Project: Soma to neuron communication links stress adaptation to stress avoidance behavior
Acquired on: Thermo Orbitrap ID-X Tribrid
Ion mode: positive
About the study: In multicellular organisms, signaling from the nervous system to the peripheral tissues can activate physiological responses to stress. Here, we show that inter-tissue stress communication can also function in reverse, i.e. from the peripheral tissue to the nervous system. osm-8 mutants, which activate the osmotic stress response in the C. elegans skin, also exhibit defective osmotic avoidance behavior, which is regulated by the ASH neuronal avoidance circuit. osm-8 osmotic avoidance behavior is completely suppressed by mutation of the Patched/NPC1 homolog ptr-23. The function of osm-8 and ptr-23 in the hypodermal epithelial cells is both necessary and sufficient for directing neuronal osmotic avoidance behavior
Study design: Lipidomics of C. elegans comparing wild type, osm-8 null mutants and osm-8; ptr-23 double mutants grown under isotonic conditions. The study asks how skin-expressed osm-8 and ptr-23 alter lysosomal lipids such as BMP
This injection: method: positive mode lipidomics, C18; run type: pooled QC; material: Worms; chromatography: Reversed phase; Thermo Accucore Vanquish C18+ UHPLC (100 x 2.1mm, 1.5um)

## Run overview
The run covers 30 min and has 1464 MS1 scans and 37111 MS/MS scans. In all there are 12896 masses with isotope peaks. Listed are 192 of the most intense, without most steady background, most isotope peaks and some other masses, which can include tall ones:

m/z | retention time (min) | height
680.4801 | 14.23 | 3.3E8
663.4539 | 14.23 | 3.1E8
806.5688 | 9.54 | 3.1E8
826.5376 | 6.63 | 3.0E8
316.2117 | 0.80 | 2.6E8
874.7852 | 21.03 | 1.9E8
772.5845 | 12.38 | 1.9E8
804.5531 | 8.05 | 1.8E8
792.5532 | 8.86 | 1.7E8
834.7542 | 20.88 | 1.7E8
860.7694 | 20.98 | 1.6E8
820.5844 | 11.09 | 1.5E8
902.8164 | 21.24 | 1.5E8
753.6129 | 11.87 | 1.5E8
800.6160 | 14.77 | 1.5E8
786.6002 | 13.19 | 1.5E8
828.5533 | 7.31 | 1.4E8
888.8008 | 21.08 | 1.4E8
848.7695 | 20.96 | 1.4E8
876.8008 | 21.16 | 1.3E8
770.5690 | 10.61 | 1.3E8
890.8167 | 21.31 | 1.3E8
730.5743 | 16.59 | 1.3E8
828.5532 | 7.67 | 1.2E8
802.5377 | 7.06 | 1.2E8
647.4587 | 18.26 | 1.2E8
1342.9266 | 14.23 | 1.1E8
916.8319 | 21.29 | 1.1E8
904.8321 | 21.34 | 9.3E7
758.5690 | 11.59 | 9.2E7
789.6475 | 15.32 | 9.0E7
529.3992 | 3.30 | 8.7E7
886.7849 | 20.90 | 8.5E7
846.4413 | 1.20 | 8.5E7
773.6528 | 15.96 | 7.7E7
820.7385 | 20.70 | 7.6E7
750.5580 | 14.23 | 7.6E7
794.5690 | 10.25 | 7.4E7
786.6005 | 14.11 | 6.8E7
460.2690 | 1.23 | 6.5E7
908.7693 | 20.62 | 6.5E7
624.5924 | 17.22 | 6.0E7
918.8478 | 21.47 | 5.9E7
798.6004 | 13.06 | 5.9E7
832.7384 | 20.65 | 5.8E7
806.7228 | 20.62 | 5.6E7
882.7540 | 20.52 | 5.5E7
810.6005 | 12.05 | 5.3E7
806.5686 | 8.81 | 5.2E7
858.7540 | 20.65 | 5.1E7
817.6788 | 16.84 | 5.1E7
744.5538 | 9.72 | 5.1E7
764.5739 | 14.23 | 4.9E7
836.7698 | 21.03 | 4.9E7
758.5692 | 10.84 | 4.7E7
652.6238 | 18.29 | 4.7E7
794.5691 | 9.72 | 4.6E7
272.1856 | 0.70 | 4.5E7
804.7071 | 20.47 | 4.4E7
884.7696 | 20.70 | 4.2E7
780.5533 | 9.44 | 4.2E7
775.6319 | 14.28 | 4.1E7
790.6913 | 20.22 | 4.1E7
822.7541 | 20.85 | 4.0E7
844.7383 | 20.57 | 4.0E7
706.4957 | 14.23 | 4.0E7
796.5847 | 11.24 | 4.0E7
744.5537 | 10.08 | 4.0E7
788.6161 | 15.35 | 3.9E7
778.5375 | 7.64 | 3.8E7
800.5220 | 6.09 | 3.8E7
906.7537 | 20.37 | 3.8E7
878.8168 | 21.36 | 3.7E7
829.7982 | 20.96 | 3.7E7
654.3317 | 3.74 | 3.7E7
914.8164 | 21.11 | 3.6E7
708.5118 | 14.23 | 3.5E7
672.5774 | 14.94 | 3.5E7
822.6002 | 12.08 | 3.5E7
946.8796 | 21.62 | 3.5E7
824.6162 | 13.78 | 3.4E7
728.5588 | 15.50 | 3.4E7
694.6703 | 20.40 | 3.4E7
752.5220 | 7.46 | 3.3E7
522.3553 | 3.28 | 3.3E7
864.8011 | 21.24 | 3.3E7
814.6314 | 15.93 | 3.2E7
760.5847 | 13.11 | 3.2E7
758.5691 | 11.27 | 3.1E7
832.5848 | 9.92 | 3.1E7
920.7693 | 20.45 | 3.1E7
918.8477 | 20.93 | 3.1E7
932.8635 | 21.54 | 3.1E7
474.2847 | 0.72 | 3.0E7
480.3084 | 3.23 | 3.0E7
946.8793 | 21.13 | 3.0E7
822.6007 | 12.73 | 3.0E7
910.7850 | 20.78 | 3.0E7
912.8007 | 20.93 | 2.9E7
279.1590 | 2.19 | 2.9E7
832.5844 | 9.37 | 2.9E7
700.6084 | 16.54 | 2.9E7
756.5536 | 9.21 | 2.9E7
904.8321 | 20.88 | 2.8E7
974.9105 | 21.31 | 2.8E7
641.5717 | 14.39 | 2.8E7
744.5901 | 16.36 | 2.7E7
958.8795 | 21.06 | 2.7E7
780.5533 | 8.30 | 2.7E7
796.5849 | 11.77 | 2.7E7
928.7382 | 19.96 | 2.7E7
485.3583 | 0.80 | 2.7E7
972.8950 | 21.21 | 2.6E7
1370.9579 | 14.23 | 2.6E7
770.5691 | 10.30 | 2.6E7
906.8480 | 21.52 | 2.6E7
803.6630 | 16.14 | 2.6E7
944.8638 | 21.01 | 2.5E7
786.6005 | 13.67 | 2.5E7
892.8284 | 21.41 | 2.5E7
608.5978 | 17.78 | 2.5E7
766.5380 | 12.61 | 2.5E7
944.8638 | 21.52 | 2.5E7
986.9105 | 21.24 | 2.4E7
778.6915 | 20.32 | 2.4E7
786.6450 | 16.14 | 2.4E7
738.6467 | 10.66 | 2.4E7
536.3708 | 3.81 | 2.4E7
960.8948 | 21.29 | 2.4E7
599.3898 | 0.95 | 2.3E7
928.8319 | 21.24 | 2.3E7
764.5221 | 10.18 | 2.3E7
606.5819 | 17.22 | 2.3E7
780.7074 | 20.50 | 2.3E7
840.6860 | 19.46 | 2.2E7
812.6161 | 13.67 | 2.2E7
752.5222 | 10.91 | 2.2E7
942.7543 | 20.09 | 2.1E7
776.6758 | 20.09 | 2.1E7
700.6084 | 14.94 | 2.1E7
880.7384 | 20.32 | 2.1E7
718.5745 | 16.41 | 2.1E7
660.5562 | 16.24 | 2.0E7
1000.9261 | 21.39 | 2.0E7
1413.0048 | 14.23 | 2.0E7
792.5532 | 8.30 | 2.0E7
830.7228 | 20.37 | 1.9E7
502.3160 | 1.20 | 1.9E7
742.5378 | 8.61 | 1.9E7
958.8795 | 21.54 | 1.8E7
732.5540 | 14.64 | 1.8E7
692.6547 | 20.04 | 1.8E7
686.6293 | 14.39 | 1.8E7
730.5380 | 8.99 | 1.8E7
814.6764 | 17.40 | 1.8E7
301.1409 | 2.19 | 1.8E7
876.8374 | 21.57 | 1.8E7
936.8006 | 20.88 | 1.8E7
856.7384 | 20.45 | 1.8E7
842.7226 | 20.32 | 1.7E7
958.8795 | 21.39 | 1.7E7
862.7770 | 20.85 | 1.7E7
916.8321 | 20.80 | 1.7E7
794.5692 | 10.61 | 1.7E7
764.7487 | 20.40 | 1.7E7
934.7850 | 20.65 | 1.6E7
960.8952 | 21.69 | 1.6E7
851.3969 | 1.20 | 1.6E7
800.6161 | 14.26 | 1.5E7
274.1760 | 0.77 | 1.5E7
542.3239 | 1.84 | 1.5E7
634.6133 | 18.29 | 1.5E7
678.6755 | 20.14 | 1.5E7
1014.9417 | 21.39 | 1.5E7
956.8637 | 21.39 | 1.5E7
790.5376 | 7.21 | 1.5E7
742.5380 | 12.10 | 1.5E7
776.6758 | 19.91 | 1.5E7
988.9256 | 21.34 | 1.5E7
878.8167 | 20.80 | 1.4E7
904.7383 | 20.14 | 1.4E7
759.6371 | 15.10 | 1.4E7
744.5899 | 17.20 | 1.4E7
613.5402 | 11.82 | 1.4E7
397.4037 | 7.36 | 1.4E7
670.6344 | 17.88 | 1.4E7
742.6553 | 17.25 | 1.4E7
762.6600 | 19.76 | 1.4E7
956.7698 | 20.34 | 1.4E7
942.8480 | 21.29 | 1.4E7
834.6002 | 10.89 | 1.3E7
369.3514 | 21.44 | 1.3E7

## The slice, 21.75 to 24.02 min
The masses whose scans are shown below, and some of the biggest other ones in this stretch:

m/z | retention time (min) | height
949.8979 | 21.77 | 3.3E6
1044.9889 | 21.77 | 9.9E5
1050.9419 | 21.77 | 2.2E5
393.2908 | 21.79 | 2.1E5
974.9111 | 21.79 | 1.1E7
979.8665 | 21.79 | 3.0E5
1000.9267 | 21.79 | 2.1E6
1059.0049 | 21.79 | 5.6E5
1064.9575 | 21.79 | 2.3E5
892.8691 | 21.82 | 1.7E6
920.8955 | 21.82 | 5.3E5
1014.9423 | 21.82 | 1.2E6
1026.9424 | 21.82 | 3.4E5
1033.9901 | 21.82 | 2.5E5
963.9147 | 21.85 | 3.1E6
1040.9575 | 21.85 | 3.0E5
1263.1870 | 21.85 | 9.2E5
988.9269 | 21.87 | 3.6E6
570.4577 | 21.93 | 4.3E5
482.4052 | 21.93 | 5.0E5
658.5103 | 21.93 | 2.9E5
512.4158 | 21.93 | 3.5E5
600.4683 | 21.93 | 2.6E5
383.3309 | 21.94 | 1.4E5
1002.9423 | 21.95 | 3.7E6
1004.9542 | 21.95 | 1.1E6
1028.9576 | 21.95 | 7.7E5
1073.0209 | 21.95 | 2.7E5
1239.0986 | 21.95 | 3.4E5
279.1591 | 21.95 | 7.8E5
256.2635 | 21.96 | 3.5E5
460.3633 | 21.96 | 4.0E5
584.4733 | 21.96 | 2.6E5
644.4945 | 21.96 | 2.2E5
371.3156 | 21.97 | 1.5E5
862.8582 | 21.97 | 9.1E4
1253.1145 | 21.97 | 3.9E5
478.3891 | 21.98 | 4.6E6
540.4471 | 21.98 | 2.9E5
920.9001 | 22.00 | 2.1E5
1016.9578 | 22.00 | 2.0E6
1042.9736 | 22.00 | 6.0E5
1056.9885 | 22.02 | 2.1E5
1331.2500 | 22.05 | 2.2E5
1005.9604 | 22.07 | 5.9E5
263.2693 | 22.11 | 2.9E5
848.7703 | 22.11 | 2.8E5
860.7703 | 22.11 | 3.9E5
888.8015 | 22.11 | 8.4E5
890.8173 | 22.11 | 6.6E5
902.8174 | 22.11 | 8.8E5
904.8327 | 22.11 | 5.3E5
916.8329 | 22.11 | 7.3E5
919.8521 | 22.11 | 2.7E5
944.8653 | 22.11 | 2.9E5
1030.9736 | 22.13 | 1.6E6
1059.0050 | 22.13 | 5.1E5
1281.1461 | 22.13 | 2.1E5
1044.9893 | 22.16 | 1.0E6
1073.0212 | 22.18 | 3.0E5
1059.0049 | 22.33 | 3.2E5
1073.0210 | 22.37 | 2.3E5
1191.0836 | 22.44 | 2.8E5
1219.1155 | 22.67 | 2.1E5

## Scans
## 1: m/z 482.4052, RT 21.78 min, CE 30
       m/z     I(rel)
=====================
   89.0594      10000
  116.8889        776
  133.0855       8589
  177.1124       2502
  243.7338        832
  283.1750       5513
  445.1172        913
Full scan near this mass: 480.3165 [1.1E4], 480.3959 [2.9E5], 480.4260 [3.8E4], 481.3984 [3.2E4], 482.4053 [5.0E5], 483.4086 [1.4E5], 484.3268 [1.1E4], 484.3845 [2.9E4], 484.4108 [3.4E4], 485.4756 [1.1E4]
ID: Ion C25H56NO7+, likely [M+NH4]+ of C25H52O7; structure open. Estimated probability 0.93.
Ranked candidates for C25H52O7 [M+NH4]+:
CCCCCCCCCCCCCOCCOCCOCCOCCOCCOCCO, p=0.28
CCCCCCCCCCCC(C)OCCOCCOCCOCCOCCOCCO (in silico), p=0.06
none of these, p=0.66
Peaks:
283.1750 = C12H27O7+

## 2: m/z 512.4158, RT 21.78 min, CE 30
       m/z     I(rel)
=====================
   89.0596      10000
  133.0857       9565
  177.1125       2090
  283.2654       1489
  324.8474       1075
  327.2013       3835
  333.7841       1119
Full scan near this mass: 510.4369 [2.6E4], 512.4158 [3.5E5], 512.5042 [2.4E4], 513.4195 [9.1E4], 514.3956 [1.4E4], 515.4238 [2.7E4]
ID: Ion C26H58NO8+, likely [M+NH4]+ of C26H54O8; structure open. Estimated probability 0.95.
Peaks:
89.0596 = C4H9O2+
133.0857 = C6H13O3+
177.1125 = C8H17O4+
327.2013 = C14H31O8+

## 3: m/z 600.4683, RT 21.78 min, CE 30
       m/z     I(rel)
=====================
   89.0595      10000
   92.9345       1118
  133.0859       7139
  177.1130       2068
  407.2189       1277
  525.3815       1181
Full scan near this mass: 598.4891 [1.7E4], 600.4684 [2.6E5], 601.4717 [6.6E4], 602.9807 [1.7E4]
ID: Likely Polidocanol, CCCCCCCCCCCCOCCOCCOCCOCCOCCOCCOCCOCCOCCO or a close isomer (C30H62O10, [M+NH4]+). Estimated probability 0.86.
Peaks:
89.0595 = C4H9O2+
133.0859 = C6H13O3+

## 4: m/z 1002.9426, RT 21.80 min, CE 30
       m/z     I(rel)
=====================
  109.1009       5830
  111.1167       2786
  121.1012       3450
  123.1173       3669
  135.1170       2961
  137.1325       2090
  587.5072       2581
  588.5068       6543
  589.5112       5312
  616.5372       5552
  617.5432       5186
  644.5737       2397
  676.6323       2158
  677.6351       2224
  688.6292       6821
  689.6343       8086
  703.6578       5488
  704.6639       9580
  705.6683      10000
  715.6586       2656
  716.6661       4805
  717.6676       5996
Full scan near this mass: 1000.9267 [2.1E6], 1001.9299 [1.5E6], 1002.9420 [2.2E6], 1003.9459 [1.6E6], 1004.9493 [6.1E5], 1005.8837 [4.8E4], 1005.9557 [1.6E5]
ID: Tentative composition C64H124NO6+.

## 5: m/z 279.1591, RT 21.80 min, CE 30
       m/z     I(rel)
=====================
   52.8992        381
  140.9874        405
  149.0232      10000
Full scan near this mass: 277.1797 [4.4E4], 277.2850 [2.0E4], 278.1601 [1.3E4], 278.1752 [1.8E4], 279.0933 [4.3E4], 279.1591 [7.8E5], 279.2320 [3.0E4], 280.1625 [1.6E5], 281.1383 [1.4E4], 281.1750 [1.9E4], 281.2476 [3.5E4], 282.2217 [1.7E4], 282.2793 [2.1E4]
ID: Tentative composition C16H23O4+. Estimated probability 0.89. Class: Benzene and substituted derivatives.
Ranked candidates for C16H22O4 [M+H]+:
Dibutyl phthalate, CCCCOC(=O)c1ccccc1C(=O)OCCCC, p=0.26
Octyl hydrogen phthalate, CCCCCCCCOC(=O)c1ccccc1C(=O)O, p=0.05
Diisobutyl phthalate, CC(C)COC(=O)c1ccccc1C(=O)OCC(C)C, p=0.04
none of these, p=0.65
Peaks:
149.0232 = C8H5O3+

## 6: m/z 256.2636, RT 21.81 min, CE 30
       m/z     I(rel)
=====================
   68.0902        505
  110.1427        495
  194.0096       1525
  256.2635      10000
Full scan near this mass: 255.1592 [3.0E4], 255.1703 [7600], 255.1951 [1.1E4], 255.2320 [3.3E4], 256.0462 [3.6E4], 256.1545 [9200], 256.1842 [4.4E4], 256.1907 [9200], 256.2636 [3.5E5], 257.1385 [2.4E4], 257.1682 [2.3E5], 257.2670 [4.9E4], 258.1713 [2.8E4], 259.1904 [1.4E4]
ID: Tentative composition C16H34NO+. A better scan would help confirm this.

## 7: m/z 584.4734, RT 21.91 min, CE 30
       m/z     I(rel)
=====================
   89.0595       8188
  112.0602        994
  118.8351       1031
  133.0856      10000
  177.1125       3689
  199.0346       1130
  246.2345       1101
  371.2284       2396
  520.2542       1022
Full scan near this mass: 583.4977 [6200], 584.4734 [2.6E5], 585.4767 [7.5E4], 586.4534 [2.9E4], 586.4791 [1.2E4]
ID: [M+NH4]+ of C30H62O9; a weak lead is CCCCCCCCCCCCCCOCCOCCOCCOCCOCCOCCOCCOCCO or something close to it. Estimated probability 0.59.
Peaks:
89.0595 = C4H9O2+
133.0856 = C6H13O3+
177.1125 = C8H17O4+
246.2345 = C18H30+•

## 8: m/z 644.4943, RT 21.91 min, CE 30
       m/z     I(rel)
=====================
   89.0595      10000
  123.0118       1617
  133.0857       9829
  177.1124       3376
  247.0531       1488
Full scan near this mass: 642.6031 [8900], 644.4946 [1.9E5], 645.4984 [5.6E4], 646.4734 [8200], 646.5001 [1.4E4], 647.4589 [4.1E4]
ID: [M+NH4]+ of C32H66O11; a weak lead is CCCCCCCCCCCCOCCOCCOCCOCCOCCOCCOCCOCCOCCOCCO or something close to it. Estimated probability 0.52. Class: Organooxygen compounds.
Peaks:
89.0595 = C4H9O2+
133.0857 = C6H13O3+
177.1124 = C8H17O4+

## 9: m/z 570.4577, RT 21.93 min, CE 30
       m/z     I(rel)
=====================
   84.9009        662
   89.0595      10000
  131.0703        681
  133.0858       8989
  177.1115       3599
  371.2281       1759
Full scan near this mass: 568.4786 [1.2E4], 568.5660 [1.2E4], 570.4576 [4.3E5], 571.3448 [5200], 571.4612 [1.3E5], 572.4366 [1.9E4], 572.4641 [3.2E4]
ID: Ion C29H64NO9+, likely [M+NH4]+ of C29H60O9; structure open. Estimated probability 0.95. Class: Organooxygen compounds.
Ranked candidates for C29H60O9 [M+NH4]+:
CCCCCCCCCCCC(C)OCCOCCOCCOCCOCCOCCOCCOCCO, p=0.26
CCCCCCCCCCCCCOCCOCCOCCOCCOCCOCCOCCOCCO, p=0.14
CCCCCCCCCCC(CC)OCCOCCOCCOCCOCCOCCOCCOCCO (in silico), p=0.04
CCCCCCC(CCCCCC)OCCOCCOCCOCCOCCOCCOCCOCCO (in silico), p=0.03
none of these, p=0.53
Peaks:
89.0595 = C4H9O2+
131.0703 = C6H11O3+
133.0858 = C6H13O3+
177.1115 = C8H17O4+

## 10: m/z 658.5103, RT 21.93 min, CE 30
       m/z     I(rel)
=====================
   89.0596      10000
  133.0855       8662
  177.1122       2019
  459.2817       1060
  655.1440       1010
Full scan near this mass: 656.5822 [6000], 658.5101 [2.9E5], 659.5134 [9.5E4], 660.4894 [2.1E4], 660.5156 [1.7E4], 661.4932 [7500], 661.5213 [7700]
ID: Ion C33H72NO11+, likely [M+NH4]+ of C33H68O11; structure open. Estimated probability 0.78. Class: Organooxygen compounds.
Ranked candidates for C33H68O11 [M+NH4]+:
C13-Alcohol-10-ethoxylate, CCCCCCCCCCCCCOCCOCCOCCOCCOCCOCCOCCOCCOCCOCCO, p=0.23
CCCCCCCCCCCC(C)OCCOCCOCCOCCOCCOCCOCCOCCOCCOCCO, p=0.20
CC(C)CCCCCCCCCCOCCOCCOCCOCCOCCOCCOCCOCCOCCOCCO, p=0.05
none of these, p=0.52
Peaks:
89.0596 = C4H9O2+
133.0855 = C6H13O3+
177.1122 = C8H17O4+

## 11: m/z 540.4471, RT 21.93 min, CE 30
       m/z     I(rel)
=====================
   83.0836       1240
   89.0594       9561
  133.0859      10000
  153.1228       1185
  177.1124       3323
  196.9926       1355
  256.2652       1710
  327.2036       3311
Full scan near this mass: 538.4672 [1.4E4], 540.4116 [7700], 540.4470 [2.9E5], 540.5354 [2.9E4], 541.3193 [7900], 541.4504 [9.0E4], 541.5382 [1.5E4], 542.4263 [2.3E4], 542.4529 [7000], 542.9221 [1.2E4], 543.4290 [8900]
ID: [M+NH4]+ of C28H58O8; a weak lead is CCCCCCCCCCCCCCOCCOCCOCCOCCOCCOCCOCCO or something close to it. Estimated probability 0.59. Class: Organooxygen compounds.

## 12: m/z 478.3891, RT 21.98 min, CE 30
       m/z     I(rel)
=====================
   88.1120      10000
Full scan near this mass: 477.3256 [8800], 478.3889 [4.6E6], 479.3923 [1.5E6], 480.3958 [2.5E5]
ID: The ion is C29H52NO4+. Estimated probability 0.90. Class: Steroids and steroid derivatives. A better scan would help confirm this.
Peaks:
88.1120 = C5H14N+

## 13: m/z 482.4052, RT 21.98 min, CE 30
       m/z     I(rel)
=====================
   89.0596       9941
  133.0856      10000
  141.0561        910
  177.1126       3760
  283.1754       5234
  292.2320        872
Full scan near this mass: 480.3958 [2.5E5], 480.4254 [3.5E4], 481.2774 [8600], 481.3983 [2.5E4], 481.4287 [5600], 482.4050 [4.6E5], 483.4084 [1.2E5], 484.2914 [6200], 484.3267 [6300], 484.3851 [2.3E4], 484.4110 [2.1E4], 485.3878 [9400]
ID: Ion C25H56NO7+, likely [M+NH4]+ of C25H52O7; structure open. Estimated probability 0.93.
Ranked candidates for C25H52O7 [M+NH4]+:
CCCCCCCCCCCCCOCCOCCOCCOCCOCCOCCO, p=0.28
CCCCCCCCCCCC(C)OCCOCCOCCOCCOCCOCCO (in silico), p=0.06
none of these, p=0.66
Peaks:
283.1754 = C12H27O7+

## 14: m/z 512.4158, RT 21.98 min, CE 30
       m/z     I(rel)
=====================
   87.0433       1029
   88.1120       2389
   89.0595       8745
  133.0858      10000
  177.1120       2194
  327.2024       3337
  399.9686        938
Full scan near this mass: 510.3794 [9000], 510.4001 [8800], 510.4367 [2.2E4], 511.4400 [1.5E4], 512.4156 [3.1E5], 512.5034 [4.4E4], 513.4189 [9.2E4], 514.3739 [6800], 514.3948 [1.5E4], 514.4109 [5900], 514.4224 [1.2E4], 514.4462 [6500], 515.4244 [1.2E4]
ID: The ion is C26H58NO8+. Estimated probability 0.99. Class: Organooxygen compounds.
Peaks:
87.0433 = C4H7O2+
89.0595 = C4H9O2+
133.0858 = C6H13O3+
177.1120 = C8H17O4+

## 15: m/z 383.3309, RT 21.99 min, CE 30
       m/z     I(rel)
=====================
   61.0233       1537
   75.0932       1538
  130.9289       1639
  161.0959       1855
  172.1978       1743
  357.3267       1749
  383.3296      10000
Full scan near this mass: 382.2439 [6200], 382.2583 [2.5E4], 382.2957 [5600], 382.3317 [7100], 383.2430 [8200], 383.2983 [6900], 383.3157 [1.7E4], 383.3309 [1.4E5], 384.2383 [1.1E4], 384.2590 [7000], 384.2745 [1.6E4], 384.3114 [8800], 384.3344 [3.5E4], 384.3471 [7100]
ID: Tentative composition C27H43O+. A better scan would help confirm this.

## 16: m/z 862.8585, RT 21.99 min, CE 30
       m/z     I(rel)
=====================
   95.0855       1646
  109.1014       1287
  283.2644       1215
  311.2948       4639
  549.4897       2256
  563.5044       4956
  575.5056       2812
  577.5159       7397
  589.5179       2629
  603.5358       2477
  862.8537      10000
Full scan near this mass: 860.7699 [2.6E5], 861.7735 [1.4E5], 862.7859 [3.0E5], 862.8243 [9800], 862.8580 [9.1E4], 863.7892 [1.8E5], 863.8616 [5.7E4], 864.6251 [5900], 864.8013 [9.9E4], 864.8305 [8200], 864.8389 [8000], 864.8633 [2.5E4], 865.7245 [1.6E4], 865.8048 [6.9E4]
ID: Low-mass fragments fit 109.1014 C8H13+, 95.0855 C7H11+. The spectrum may be mixed.

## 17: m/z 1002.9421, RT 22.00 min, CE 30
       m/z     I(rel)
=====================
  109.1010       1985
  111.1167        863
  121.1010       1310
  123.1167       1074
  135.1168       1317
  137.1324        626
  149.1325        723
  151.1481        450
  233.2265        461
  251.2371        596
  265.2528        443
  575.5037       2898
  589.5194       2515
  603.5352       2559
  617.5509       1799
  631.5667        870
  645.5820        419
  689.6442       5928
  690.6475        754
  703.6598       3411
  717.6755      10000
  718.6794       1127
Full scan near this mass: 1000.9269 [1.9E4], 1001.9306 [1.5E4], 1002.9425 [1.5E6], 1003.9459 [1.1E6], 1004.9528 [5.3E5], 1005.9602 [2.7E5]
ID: triacylglycerol; TG 61:2; C64H120O6; [M+NH4]+.
Peaks:
109.1010 = C8H13+
111.1167 = C8H15+
121.1010 = C9H13+
123.1167 = C9H15+
135.1168 = C10H15+
137.1324 = C10H17+
149.1325 = C11H17+
151.1481 = C11H19+
233.2265 = C17H29+
251.2371 = C17H31O+
265.2528 = C18H33O+
575.5037 = C37H67O4+
589.5194 = C38H69O4+
603.5352 = C39H71O4+
617.5509 = C40H73O4+
631.5667 = C41H75O4+
645.5820 = C42H77O4+
689.6442 = C45H85O4+
703.6598 = C46H87O4+
717.6755 = C47H89O4+

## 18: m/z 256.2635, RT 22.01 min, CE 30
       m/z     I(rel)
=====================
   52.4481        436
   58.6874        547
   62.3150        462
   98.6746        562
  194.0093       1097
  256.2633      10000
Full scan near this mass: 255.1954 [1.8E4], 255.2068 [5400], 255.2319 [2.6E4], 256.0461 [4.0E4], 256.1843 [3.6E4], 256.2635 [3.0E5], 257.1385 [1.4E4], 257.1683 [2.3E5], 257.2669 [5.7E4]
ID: Tentative composition C16H34NO+. A better scan would help confirm this.

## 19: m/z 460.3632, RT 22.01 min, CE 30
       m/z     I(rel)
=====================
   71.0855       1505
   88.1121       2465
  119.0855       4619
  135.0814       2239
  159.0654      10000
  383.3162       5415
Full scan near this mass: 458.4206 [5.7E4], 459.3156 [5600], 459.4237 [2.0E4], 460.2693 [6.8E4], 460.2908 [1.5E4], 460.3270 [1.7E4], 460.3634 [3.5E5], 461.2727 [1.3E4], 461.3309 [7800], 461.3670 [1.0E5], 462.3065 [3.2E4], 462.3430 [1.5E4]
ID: The ion is C25H50NO6+. Estimated probability 0.99. Class: Glycerolipids.
Peaks:
71.0855 = C5H11+
119.0855 = C9H11+
159.0654 = C7H11O4+

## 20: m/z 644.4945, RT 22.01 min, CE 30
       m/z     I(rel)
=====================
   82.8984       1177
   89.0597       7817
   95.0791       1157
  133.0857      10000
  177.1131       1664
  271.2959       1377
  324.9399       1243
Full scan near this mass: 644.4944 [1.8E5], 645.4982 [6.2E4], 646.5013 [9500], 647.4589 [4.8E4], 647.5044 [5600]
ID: Ion C32H70NO11+, likely [M+NH4]+ of C32H66O11; structure open. Estimated probability 0.85. Class: Organooxygen compounds.
Ranked candidates for C32H66O11 [M+NH4]+:
CCCCCCCCCCCCOCCOCCOCCOCCOCCOCCOCCOCCOCCOCCO, p=0.37
CC(C)CC(C)CC(CC(C)C)OCCOCCOCCOCCOCCOCCOCCOCCOCCOCCO, p=0.06
CCCCCCCCCCC(C)OCCOCCOCCOCCOCCOCCOCCOCCOCCOCCO (in silico), p=0.04
none of these, p=0.53
Peaks:
89.0597 = C4H9O2+
133.0857 = C6H13O3+

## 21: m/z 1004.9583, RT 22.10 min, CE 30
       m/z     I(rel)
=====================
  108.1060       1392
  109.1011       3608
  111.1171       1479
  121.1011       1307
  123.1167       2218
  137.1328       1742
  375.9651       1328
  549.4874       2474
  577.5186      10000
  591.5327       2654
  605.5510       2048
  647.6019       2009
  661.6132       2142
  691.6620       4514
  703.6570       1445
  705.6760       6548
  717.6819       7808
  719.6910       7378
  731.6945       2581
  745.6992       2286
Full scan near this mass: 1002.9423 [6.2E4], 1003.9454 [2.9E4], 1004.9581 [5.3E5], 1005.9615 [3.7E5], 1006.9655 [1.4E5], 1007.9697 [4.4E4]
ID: Level 3: TG 61:1 | C64H122O6 | [M+NH4]+.
Peaks:
109.1011 = C8H13+
111.1171 = C8H15+
121.1011 = C9H13+
123.1167 = C9H15+
137.1328 = C10H17+
577.5186 = C37H69O4+
591.5327 = C38H71O4+
605.5510 = C39H73O4+
661.6132 = C43H81O4+
703.6570 = C46H87O4+
705.6760 = C46H89O4+
719.6910 = C47H91O4+

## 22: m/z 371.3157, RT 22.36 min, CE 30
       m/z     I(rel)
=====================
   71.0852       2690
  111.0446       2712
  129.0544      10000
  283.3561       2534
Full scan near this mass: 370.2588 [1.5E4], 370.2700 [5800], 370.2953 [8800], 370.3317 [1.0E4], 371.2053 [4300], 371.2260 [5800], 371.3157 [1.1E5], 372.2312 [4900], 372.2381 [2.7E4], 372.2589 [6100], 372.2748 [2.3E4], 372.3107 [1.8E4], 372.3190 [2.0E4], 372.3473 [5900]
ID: The ion is C22H43O4+. Estimated probability 0.99.
Peaks:
71.0852 = C5H11+
111.0446 = C6H7O2+
129.0544 = C6H9O3+

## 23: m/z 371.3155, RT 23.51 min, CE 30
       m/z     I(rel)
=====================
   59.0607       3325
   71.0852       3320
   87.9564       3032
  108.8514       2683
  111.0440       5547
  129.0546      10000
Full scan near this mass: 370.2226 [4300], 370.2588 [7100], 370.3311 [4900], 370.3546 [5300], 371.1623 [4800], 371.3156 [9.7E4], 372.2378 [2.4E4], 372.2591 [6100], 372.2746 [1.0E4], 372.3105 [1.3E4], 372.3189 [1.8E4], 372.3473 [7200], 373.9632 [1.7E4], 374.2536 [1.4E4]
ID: The ion is C22H43O4+. Estimated probability 0.94.
Peaks:
71.0852 = C5H11+
111.0440 = C6H7O2+
129.0546 = C6H9O3+

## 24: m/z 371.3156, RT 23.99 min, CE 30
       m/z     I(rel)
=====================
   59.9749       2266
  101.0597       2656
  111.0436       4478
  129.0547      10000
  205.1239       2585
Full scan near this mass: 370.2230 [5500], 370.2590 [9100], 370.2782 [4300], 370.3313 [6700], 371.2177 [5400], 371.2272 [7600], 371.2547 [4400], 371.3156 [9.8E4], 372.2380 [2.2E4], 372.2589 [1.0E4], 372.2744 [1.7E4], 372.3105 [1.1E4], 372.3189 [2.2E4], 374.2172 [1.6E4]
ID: The ion is C22H43O4+. Estimated probability 1.00.
Peaks:
101.0597 = C5H9O2+
111.0436 = C6H7O2+
129.0547 = C6H9O3+

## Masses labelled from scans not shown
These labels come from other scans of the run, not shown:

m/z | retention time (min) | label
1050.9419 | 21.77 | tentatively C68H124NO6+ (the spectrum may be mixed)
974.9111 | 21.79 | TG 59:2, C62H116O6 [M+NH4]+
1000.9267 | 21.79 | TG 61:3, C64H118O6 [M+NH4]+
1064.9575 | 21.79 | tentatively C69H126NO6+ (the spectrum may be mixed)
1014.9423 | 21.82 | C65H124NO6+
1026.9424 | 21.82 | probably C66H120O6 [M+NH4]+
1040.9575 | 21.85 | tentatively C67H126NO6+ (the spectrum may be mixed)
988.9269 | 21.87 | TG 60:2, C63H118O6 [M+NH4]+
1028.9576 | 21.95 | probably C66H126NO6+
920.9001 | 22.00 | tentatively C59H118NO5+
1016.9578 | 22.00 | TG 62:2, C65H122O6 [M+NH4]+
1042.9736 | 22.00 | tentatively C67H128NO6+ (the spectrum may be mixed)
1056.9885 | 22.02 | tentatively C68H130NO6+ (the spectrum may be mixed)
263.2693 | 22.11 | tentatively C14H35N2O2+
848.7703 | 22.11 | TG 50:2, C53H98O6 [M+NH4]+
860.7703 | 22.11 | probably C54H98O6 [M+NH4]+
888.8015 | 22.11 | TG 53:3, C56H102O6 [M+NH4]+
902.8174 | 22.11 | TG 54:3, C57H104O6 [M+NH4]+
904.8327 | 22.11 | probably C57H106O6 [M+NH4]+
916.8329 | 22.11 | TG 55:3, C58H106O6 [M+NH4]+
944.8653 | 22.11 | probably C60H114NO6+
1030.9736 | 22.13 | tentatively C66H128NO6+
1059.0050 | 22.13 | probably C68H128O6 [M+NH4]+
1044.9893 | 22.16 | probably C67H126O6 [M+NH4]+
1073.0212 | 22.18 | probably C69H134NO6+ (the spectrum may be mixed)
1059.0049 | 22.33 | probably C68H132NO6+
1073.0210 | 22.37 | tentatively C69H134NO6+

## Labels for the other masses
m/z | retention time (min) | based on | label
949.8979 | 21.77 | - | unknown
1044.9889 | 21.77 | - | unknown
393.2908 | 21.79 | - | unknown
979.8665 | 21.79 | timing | probably [M+Na]+ of the molecule that gives 974.9111 (TG 59:2)
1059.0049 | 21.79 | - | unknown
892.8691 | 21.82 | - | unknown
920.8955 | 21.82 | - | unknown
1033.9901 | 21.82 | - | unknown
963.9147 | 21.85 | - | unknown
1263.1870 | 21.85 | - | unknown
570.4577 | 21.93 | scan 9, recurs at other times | probably C29H60O9 [M+NH4]+ (perhaps background, or a peak's tail)
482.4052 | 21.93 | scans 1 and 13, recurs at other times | probably C25H52O7 [M+NH4]+ (perhaps background, or a peak's tail)
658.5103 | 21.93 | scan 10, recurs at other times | probably C33H68O11 [M+NH4]+ (perhaps background, or a peak's tail)
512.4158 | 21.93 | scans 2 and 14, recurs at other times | probably C26H54O8 [M+NH4]+ (perhaps background, or a peak's tail)
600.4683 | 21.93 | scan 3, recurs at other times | likely Polidocanol or an isomer, C30H62O10 [M+NH4]+, usually a lab contaminant (perhaps background, or a peak's tail)
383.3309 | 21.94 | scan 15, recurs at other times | tentatively C27H43O+ (perhaps background, or a peak's tail)
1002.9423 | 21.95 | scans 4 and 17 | TG 61:2, C64H120O6 [M+NH4]+
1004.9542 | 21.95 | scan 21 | TG 61:1, C64H122O6 [M+NH4]+
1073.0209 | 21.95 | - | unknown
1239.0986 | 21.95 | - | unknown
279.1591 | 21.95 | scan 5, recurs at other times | tentatively C16H23O4+ (perhaps background, or a peak's tail)
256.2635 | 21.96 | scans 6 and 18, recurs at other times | tentatively C16H34NO+ (perhaps background, or a peak's tail)
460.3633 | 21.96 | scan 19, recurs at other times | C25H50NO6+ (perhaps background, or a peak's tail)
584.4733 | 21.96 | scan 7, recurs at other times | tentatively CCCCCCCCCCCCCCOCCOCCOCCOCCOCCOCCOCCOCCO or an isomer, C30H62O9 [M+NH4]+, usually a lab contaminant (perhaps background, or a peak's tail)
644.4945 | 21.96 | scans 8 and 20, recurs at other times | tentatively CCCCCCCCCCCCOCCOCCOCCOCCOCCOCCOCCOCCOCCOCCO or an isomer, C32H66O11 [M+NH4]+, usually a lab contaminant (perhaps background, or a peak's tail)
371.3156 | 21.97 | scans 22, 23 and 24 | C22H43O4+
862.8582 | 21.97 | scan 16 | unknown
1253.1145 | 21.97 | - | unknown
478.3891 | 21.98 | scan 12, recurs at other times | probably C29H52NO4+ (perhaps background, or a peak's tail)
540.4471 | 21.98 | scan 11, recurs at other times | tentatively CCCCCCCCCCCCCCOCCOCCOCCOCCOCCOCCOCCO or an isomer, C28H58O8 [M+NH4]+, usually a lab contaminant (perhaps background, or a peak's tail)
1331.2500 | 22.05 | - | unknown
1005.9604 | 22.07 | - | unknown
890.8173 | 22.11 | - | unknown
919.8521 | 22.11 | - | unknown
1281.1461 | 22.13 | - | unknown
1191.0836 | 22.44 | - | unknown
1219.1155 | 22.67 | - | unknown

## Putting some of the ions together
- At 21.79 min, 2 masses probably come from one molecule, TG 59:2 (C62H116O6): 974.9111 [M+NH4]+ and 979.8665 [M+Na]+.